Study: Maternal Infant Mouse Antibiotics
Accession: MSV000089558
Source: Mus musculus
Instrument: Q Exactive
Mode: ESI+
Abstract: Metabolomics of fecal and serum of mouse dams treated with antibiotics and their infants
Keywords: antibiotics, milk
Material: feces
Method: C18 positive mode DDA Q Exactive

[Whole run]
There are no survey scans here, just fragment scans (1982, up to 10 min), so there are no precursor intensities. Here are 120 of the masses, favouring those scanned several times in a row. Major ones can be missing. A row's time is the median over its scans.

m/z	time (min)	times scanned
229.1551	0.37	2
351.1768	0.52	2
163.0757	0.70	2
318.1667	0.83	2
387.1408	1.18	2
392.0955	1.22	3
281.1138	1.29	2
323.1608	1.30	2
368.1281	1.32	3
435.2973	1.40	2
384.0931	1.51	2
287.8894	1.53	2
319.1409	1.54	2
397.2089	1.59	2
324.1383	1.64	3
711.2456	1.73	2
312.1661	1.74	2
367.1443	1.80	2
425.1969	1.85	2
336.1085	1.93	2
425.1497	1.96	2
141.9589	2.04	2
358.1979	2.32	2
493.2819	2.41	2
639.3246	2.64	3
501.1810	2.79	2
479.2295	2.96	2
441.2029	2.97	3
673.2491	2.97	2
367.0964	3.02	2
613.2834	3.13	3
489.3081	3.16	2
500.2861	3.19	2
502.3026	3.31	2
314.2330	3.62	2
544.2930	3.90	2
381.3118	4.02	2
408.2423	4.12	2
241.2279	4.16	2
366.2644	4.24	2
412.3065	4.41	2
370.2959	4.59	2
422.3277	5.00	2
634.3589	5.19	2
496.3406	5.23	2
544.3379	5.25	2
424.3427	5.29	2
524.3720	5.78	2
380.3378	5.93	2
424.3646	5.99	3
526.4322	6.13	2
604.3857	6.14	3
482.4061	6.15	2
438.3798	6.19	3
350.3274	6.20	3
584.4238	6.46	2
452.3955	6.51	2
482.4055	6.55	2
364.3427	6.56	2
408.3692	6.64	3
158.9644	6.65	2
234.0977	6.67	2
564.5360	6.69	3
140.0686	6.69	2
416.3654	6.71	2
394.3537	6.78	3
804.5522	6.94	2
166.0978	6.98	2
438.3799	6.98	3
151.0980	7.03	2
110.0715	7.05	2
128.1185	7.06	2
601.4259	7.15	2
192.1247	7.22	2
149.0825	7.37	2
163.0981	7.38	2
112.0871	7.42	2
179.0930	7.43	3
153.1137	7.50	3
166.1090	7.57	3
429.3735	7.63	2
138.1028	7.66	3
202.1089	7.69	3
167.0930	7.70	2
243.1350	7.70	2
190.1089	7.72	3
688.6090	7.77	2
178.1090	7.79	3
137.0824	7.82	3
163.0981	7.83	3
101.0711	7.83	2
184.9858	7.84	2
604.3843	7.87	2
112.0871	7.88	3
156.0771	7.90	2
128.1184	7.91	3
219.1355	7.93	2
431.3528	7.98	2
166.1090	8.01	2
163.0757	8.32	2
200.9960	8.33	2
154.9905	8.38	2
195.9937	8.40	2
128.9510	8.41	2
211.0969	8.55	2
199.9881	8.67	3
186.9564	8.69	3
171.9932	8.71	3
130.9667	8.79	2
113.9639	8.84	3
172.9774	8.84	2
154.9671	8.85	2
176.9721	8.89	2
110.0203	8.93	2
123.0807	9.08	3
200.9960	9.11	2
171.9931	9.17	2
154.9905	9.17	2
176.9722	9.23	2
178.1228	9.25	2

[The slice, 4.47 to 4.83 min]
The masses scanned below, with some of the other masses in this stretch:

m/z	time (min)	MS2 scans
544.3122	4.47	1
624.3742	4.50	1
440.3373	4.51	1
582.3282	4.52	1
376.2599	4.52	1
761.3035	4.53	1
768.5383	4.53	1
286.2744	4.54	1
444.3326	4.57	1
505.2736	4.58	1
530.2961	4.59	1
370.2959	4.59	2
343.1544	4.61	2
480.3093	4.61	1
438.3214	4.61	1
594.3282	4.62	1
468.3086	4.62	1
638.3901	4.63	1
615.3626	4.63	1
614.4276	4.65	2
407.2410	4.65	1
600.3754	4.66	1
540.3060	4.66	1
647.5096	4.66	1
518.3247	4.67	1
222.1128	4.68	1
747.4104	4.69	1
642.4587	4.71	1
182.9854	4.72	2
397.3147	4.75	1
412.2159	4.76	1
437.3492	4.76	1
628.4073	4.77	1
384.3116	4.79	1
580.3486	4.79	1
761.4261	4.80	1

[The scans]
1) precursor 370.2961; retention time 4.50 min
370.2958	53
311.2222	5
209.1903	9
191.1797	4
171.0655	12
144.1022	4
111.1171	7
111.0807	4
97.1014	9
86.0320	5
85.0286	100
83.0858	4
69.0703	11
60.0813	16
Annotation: [M+H]+ of CAR 14:1, C21H39NO4 (rule-based lipid annotation).
Peak formulas, by exact mass:
60.0813 C3H10N+
69.0703 C5H9+
83.0858 C6H11+
85.0286 C4H5O2+
97.1014 C7H13+
111.0807 C7H11O+
111.1171 C8H15+
171.0655 C8H11O4+
209.1903 C14H25O+
311.2222 C18H31O4+ (C3H9N lost)
370.2958 C21H40NO4+ (precursor)

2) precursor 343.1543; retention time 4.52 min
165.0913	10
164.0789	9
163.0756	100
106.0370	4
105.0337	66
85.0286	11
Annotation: Likely Di(propylene glycol) dibenzoate, CC(COCC(C)OC(=O)c1ccccc1)OC(=O)c1ccccc1 or a close isomer (C20H22O5, [M+H]+).
Peak formulas, by exact mass:
85.0286 C4H5O2+
105.0337 C7H5O+
163.0756 C10H11O2+
165.0913 C10H13O2+
Structure candidates for C20H22O5 [M+H]+, most likely first:
Di(propylene glycol) dibenzoate, CC(COCC(C)OC(=O)c1ccccc1)OC(=O)c1ccccc1, p=0.30
2-(2-benzoyloxypropoxy)propyl benzoate, CC(COC(=O)c1ccccc1)OCC(C)OC(=O)c1ccccc1, p=0.11
3-(3-benzoyloxypropoxy)propyl benzoate, O=C(OCCCOCCCOC(=O)c1ccccc1)c1ccccc1, p=0.10
2-(1-benzoyloxypropan-2-yloxy)propyl benzoate, CC(COC(=O)c1ccccc1)OC(C)COC(=O)c1ccccc1, p=0.09
not listed, p=0.40

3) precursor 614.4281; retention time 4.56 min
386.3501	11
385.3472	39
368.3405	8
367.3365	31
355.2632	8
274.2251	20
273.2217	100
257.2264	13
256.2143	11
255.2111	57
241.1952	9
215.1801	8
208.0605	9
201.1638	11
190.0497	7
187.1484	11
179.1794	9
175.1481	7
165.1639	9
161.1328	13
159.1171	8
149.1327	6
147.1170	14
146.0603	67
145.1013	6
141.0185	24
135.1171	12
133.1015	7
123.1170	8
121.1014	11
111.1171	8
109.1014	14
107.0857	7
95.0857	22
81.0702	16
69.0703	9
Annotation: Ion formula C33H60NO9+; adduct and structure open. This scan alone may not settle the call.
Peak formulas, by exact mass:
69.0703 C5H9+
81.0702 C6H9+
95.0857 C7H11+
107.0857 C8H11+
109.1014 C8H13+
111.1171 C8H15+
121.1014 C9H13+
123.1170 C9H15+
133.1015 C10H13+
135.1171 C10H15+
141.0185 C6H5O4+
145.1013 C11H13+
147.1170 C11H15+
149.1327 C11H17+
159.1171 C12H15+
161.1328 C12H17+
165.1639 C12H21+
175.1481 C13H19+
179.1794 C13H23+
187.1484 C14H19+
190.0497 C10H8NO3+
201.1638 C15H21+
208.0605 C10H10NO4+
215.1801 C16H23+
241.1952 C18H25+
255.2111 C19H27+
257.2264 C19H29+
273.2217 C19H29O+
385.3472 C27H45O+

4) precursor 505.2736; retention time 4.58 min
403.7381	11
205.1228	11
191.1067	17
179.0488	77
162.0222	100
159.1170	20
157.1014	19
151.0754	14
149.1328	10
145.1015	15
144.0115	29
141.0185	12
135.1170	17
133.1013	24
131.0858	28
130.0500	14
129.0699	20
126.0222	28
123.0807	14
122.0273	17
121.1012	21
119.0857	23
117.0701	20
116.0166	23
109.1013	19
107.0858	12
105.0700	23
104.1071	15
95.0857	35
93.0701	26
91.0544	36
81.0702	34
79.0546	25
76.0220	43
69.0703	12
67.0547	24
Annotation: Ion formula probably C27H41N2O5S+.
Peak formulas, by exact mass:
67.0547 C5H7+
69.0703 C5H9+
76.0220 C2H6NS+
79.0546 C6H7+
81.0702 C6H9+
91.0544 C7H7+
93.0701 C7H9+
95.0857 C7H11+
104.1071 C5H14NO+
105.0700 C8H9+
107.0858 C8H11+
109.1013 C8H13+
116.0166 C4H6NOS+
117.0701 C9H9+
119.0857 C9H11+
121.1012 C9H13+
122.0273 C3H8NO2S+
123.0807 C8H11O+
126.0222 C2H8NO3S+
129.0699 C10H9+
130.0500 C5H8NO3+
131.0858 C10H11+
133.1013 C10H13+
135.1170 C10H15+
141.0185 C6H5O4+
144.0115 C5H6NO2S+
145.1015 C11H13+
149.1328 C11H17+
151.0754 C9H11O2+
157.1014 C12H13+
159.1170 C12H15+
162.0222 C5H8NO3S+
191.1067 C12H15O2+
205.1228 C13H17O2+

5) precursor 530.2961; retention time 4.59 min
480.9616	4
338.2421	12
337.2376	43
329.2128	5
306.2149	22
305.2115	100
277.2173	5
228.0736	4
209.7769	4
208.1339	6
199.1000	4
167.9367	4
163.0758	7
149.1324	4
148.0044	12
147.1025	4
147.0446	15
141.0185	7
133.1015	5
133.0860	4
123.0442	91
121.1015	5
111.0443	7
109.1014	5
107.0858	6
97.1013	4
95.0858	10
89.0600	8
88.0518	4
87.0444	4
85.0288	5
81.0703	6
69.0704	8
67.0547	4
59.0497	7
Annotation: C26H44NO10+; most likely C26H40O10 as [M+NH4]+. No structure assigned.
Peak formulas, by exact mass:
59.0497 C3H7O+
67.0547 C5H7+
69.0704 C5H9+
81.0703 C6H9+
85.0288 C4H5O2+
89.0600 C4H9O2+
95.0858 C7H11+
107.0858 C8H11+
109.1014 C8H13+
111.0443 C6H7O2+
121.1015 C9H13+
123.0442 C7H7O2+
133.0860 C6H13O3+
133.1015 C10H13+
141.0185 C6H5O4+
147.0446 C9H7O2+
147.1025 C7H15O3+
149.1324 C11H17+
163.0758 C10H11O2+
208.1339 C12H18NO2+
277.2173 C18H29O2+
305.2115 C19H29O3+
337.2376 C20H33O4+
Structure candidates for C26H40O10 [M+NH4]+, most likely first:
COC(=O)CCCCCCCCCCCCc1cc(O)cc(OC2OC(C(=O)O)C(O)C(O)C2O)c1 (in silico), p=0.14
not listed, p=0.86

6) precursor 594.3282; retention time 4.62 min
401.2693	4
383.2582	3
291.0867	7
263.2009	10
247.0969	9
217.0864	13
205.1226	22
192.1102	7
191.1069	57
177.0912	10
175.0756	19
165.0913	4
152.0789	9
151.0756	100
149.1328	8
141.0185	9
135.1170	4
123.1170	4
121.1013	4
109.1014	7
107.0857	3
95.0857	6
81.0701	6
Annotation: C31H48NO10+; most likely C31H44O10 as [M+NH4]+. No structure assigned.
Peak formulas, by exact mass:
81.0701 C6H9+
95.0857 C7H11+
109.1014 C8H13+
121.1013 C9H13+
135.1170 C10H15+
141.0185 C6H5O4+
149.1328 C11H17+
151.0756 C9H11O2+
165.0913 C10H13O2+
175.0756 C11H11O2+
177.0912 C11H13O2+
191.1069 C12H15O2+
205.1226 C13H17O2+
217.0864 C13H13O3+
247.0969 C14H15O4+
263.2009 C17H27O2+
291.0867 C15H15O6+

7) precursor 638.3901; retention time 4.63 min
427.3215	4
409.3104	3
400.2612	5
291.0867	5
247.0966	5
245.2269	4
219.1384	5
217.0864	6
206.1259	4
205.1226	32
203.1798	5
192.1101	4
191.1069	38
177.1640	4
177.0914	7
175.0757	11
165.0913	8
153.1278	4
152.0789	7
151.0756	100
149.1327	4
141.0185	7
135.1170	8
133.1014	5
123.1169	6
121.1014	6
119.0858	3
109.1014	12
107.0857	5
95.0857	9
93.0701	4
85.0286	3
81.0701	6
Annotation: C34H56NO10+; most likely C34H52O10 as [M+NH4]+. No structure assigned.
Peak formulas, by exact mass:
81.0701 C6H9+
93.0701 C7H9+
95.0857 C7H11+
107.0857 C8H11+
109.1014 C8H13+
121.1014 C9H13+
123.1169 C9H15+
133.1014 C10H13+
135.1170 C10H15+
141.0185 C6H5O4+
149.1327 C11H17+
151.0756 C9H11O2+
153.1278 C10H17O+
165.0913 C10H13O2+
175.0757 C11H11O2+
177.0914 C11H13O2+
191.1069 C12H15O2+
203.1798 C15H23+
205.1226 C13H17O2+
217.0864 C13H13O3+
219.1384 C14H19O2+
245.2269 C18H29+
247.0966 C14H15O4+
291.0867 C15H15O6+

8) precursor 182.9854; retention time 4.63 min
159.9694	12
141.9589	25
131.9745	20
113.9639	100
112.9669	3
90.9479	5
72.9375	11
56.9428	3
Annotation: Likely inorganic or metal-containing ion.

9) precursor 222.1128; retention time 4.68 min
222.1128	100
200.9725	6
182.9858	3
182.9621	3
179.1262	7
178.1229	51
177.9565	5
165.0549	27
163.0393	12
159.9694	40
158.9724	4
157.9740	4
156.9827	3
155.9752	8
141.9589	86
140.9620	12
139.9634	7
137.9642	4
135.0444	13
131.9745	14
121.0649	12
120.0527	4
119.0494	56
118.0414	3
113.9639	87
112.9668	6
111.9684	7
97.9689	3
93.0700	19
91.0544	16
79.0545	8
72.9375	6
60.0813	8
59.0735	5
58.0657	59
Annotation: Ion formula probably C12H16NO3+.
Peak formulas, by exact mass:
58.0657 C3H8N+
60.0813 C3H10N+
79.0545 C6H7+
91.0544 C7H7+
93.0700 C7H9+
119.0494 C8H7O+
121.0649 C8H9O+
135.0444 C8H7O2+ (C4H9NO lost)
163.0393 C9H7O3+ (C3H9N lost)
165.0549 C9H9O3+ (C3H7N lost)
178.1229 C11H16NO+ (CO2 lost)
222.1128 C12H16NO3+ (precursor)

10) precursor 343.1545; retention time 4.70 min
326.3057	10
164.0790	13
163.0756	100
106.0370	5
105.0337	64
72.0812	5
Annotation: Likely Di(propylene glycol) dibenzoate, CC(COCC(C)OC(=O)c1ccccc1)OC(=O)c1ccccc1 or a close isomer (C20H22O5, [M+H]+).
Peak formulas, by exact mass:
105.0337 C7H5O+
163.0756 C10H11O2+
Structure candidates for C20H22O5 [M+H]+, most likely first:
Di(propylene glycol) dibenzoate, CC(COCC(C)OC(=O)c1ccccc1)OC(=O)c1ccccc1, p=0.30
2-(2-benzoyloxypropoxy)propyl benzoate, CC(COC(=O)c1ccccc1)OCC(C)OC(=O)c1ccccc1, p=0.11
3-(3-benzoyloxypropoxy)propyl benzoate, O=C(OCCCOCCCOC(=O)c1ccccc1)c1ccccc1, p=0.10
2-(1-benzoyloxypropan-2-yloxy)propyl benzoate, CC(COC(=O)c1ccccc1)OC(C)COC(=O)c1ccccc1, p=0.09
not listed, p=0.40

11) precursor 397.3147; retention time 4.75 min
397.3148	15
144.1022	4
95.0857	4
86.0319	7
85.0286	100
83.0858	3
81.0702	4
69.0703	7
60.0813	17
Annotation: By mass alone: 85.0286 C4H5O2+, 69.0703 C5H9+, 60.0813 C3H10N+. No formula scored well. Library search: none.

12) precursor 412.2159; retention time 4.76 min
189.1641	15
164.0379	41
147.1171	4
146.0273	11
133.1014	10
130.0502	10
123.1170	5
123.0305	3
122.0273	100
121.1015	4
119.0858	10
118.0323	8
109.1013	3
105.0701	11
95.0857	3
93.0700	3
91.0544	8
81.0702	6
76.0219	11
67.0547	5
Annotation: C21H34NO5S+; most likely C21H33NO5S as [M+H]+. No structure assigned. Class: Carboxylic acids and derivatives.
Peak formulas, by exact mass:
67.0547 C5H7+
76.0219 C2H6NS+
81.0702 C6H9+
91.0544 C7H7+
105.0701 C8H9+
118.0323 C4H8NOS+
119.0858 C9H11+
122.0273 C3H8NO2S+
123.1170 C9H15+
130.0502 C5H8NO3+
133.1014 C10H13+
146.0273 C5H8NO2S+
164.0379 C5H10NO3S+
189.1641 C14H21+
Structure candidates for C21H33NO5S [M+H]+, most likely first:
CCCCCCCC=CC=CC=CC(CC(=O)O)SCC(NC(C)=O)C(=O)O (in silico), p=0.14
CCCCCC=CC=CC=CC(CCCC(=O)O)SCC(NC(C)=O)C(=O)O (in silico), p=0.03
not listed, p=0.83

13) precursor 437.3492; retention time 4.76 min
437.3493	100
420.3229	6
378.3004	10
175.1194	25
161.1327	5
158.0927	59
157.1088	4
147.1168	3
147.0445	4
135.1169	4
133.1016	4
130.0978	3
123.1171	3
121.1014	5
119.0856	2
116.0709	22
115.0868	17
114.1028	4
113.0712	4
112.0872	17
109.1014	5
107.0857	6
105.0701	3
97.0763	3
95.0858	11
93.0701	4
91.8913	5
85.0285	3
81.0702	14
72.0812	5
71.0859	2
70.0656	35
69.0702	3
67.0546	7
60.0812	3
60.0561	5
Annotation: C24H45N4O3+; most likely C24H44N4O3 as [M+H]+. No structure assigned.
Peak formulas, by exact mass:
60.0812 C3H10N+
67.0546 C5H7+
69.0702 C5H9+
70.0656 C4H8N+
72.0812 C4H10N+
81.0702 C6H9+
85.0285 C4H5O2+
93.0701 C7H9+
95.0858 C7H11+
97.0763 C5H9N2+
105.0701 C8H9+
107.0857 C8H11+
109.1014 C8H13+
112.0872 C5H10N3+
113.0712 C5H9N2O+
114.1028 C5H12N3+
115.0868 C5H11N2O+
116.0709 C5H10NO2+
119.0856 C9H11+
121.1014 C9H13+
123.1171 C9H15+
130.0978 C5H12N3O+
133.1016 C10H13+
135.1169 C10H15+
147.0445 C9H7O2+
147.1168 C11H15+
157.1088 C6H13N4O+
158.0927 C6H12N3O2+
161.1327 C12H17+
175.1194 C6H15N4O2+
378.3004 C23H40NO3+ (CH5N3 lost)
420.3229 C24H42N3O3+ (NH3 lost)
437.3493 C24H45N4O3+ (precursor)

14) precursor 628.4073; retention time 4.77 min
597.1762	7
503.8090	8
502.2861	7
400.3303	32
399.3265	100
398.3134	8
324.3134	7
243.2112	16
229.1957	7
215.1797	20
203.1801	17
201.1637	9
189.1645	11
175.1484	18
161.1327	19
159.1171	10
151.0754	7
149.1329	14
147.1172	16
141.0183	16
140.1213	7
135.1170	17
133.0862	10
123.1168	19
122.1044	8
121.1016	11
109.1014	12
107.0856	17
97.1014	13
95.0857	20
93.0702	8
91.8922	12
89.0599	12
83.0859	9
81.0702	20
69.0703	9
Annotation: C33H58NO10+; most likely C33H54O10 as [M+NH4]+. No structure assigned. Class: Steroids and steroid derivatives.
Peak formulas, by exact mass:
69.0703 C5H9+
81.0702 C6H9+
83.0859 C6H11+
89.0599 C4H9O2+
93.0702 C7H9+
95.0857 C7H11+
97.1014 C7H13+
107.0856 C8H11+
109.1014 C8H13+
121.1016 C9H13+
123.1168 C9H15+
133.0862 C6H13O3+
135.1170 C10H15+
141.0183 C6H5O4+
147.1172 C11H15+
149.1329 C11H17+
151.0754 C9H11O2+
159.1171 C12H15+
161.1327 C12H17+
175.1484 C13H19+
189.1645 C14H21+
201.1637 C15H21+
203.1801 C15H23+
215.1797 C16H23+
229.1957 C17H25+
243.2112 C18H27+
399.3265 C27H43O2+

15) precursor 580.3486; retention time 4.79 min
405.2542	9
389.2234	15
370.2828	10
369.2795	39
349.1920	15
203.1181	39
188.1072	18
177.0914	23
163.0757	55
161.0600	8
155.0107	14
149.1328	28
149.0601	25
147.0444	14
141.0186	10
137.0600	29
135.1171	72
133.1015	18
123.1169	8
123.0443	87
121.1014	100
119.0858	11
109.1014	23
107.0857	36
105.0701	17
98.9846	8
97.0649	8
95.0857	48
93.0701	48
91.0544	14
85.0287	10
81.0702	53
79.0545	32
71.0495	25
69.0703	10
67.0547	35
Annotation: C31H50NO9+; most likely C31H46O9 as [M+NH4]+. No structure assigned.
Peak formulas, by exact mass:
67.0547 C5H7+
69.0703 C5H9+
71.0495 C4H7O+
79.0545 C6H7+
81.0702 C6H9+
85.0287 C4H5O2+
91.0544 C7H7+
93.0701 C7H9+
95.0857 C7H11+
97.0649 C6H9O+
105.0701 C8H9+
107.0857 C8H11+
109.1014 C8H13+
119.0858 C9H11+
121.1014 C9H13+
123.0443 C7H7O2+
123.1169 C9H15+
133.1015 C10H13+
135.1171 C10H15+
137.0600 C8H9O2+
141.0186 C6H5O4+
147.0444 C9H7O2+
149.0601 C9H9O2+
149.1328 C11H17+
161.0600 C10H9O2+
163.0757 C10H11O2+
177.0914 C11H13O2+
188.1072 C12H14NO+
369.2795 C25H37O2+

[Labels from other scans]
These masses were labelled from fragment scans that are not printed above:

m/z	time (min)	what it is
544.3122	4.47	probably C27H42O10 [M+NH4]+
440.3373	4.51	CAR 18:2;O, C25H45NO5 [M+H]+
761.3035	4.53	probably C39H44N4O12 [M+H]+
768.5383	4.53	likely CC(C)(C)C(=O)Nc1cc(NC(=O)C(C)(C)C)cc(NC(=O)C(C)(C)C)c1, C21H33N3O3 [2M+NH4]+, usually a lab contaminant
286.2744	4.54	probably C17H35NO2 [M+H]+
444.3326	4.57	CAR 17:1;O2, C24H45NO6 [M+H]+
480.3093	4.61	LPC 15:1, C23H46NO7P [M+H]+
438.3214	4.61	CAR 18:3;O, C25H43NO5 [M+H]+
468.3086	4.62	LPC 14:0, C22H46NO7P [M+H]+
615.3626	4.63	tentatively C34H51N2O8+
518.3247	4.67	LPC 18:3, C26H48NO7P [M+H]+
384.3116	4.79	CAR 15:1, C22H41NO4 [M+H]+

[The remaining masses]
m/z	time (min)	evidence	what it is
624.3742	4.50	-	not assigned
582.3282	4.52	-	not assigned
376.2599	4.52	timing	probably [M+H]+ of the molecule that gives 768.5383 (C21H33N3O3), usually a lab contaminant
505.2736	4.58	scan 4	tentatively C27H41N2O5S+
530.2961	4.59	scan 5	probably C26H40O10 [M+NH4]+
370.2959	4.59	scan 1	CAR 14:1, C21H39NO4 [M+H]+
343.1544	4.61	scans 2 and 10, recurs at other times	likely Di(propylene glycol) dibenzoate or an isomer, C20H22O5 [M+H]+, usually a lab contaminant (perhaps background, or a peak's tail)
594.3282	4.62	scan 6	probably C31H44O10 [M+NH4]+
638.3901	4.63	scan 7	probably C34H52O10 [M+NH4]+
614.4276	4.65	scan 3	probably C33H60NO9+
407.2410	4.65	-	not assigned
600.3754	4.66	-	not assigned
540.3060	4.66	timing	probably [M+Na]+ of the molecule that gives 518.3247 (LPC 18:3)
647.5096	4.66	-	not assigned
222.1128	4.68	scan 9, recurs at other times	tentatively C12H16NO3+ (perhaps background, or a peak's tail)
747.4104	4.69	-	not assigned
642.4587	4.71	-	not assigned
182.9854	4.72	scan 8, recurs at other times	probably an inorganic or metal-containing ion (perhaps background, or a peak's tail)
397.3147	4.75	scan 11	not assigned
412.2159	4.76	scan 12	probably C21H33NO5S [M+H]+
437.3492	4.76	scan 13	probably C24H44N4O3 [M+H]+
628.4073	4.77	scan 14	probably C33H54O10 [M+NH4]+
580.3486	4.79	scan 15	probably C31H46O9 [M+NH4]+
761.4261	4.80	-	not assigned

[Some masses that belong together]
- At 4.53 min, 2 masses probably come from one molecule, likely CC(C)(C)C(=O)Nc1cc(NC(=O)C(C)(C)C)cc(NC(=O)C(C)(C)C)c1 (C21H33N3O3), usually a lab contaminant: 768.5383 [2M+NH4]+ and 376.2599 [M+H]+.
- At 4.67 min, 2 masses probably come from one molecule, LPC 18:3 (C26H48NO7P): 518.3247 [M+H]+ and 540.3060 [M+Na]+.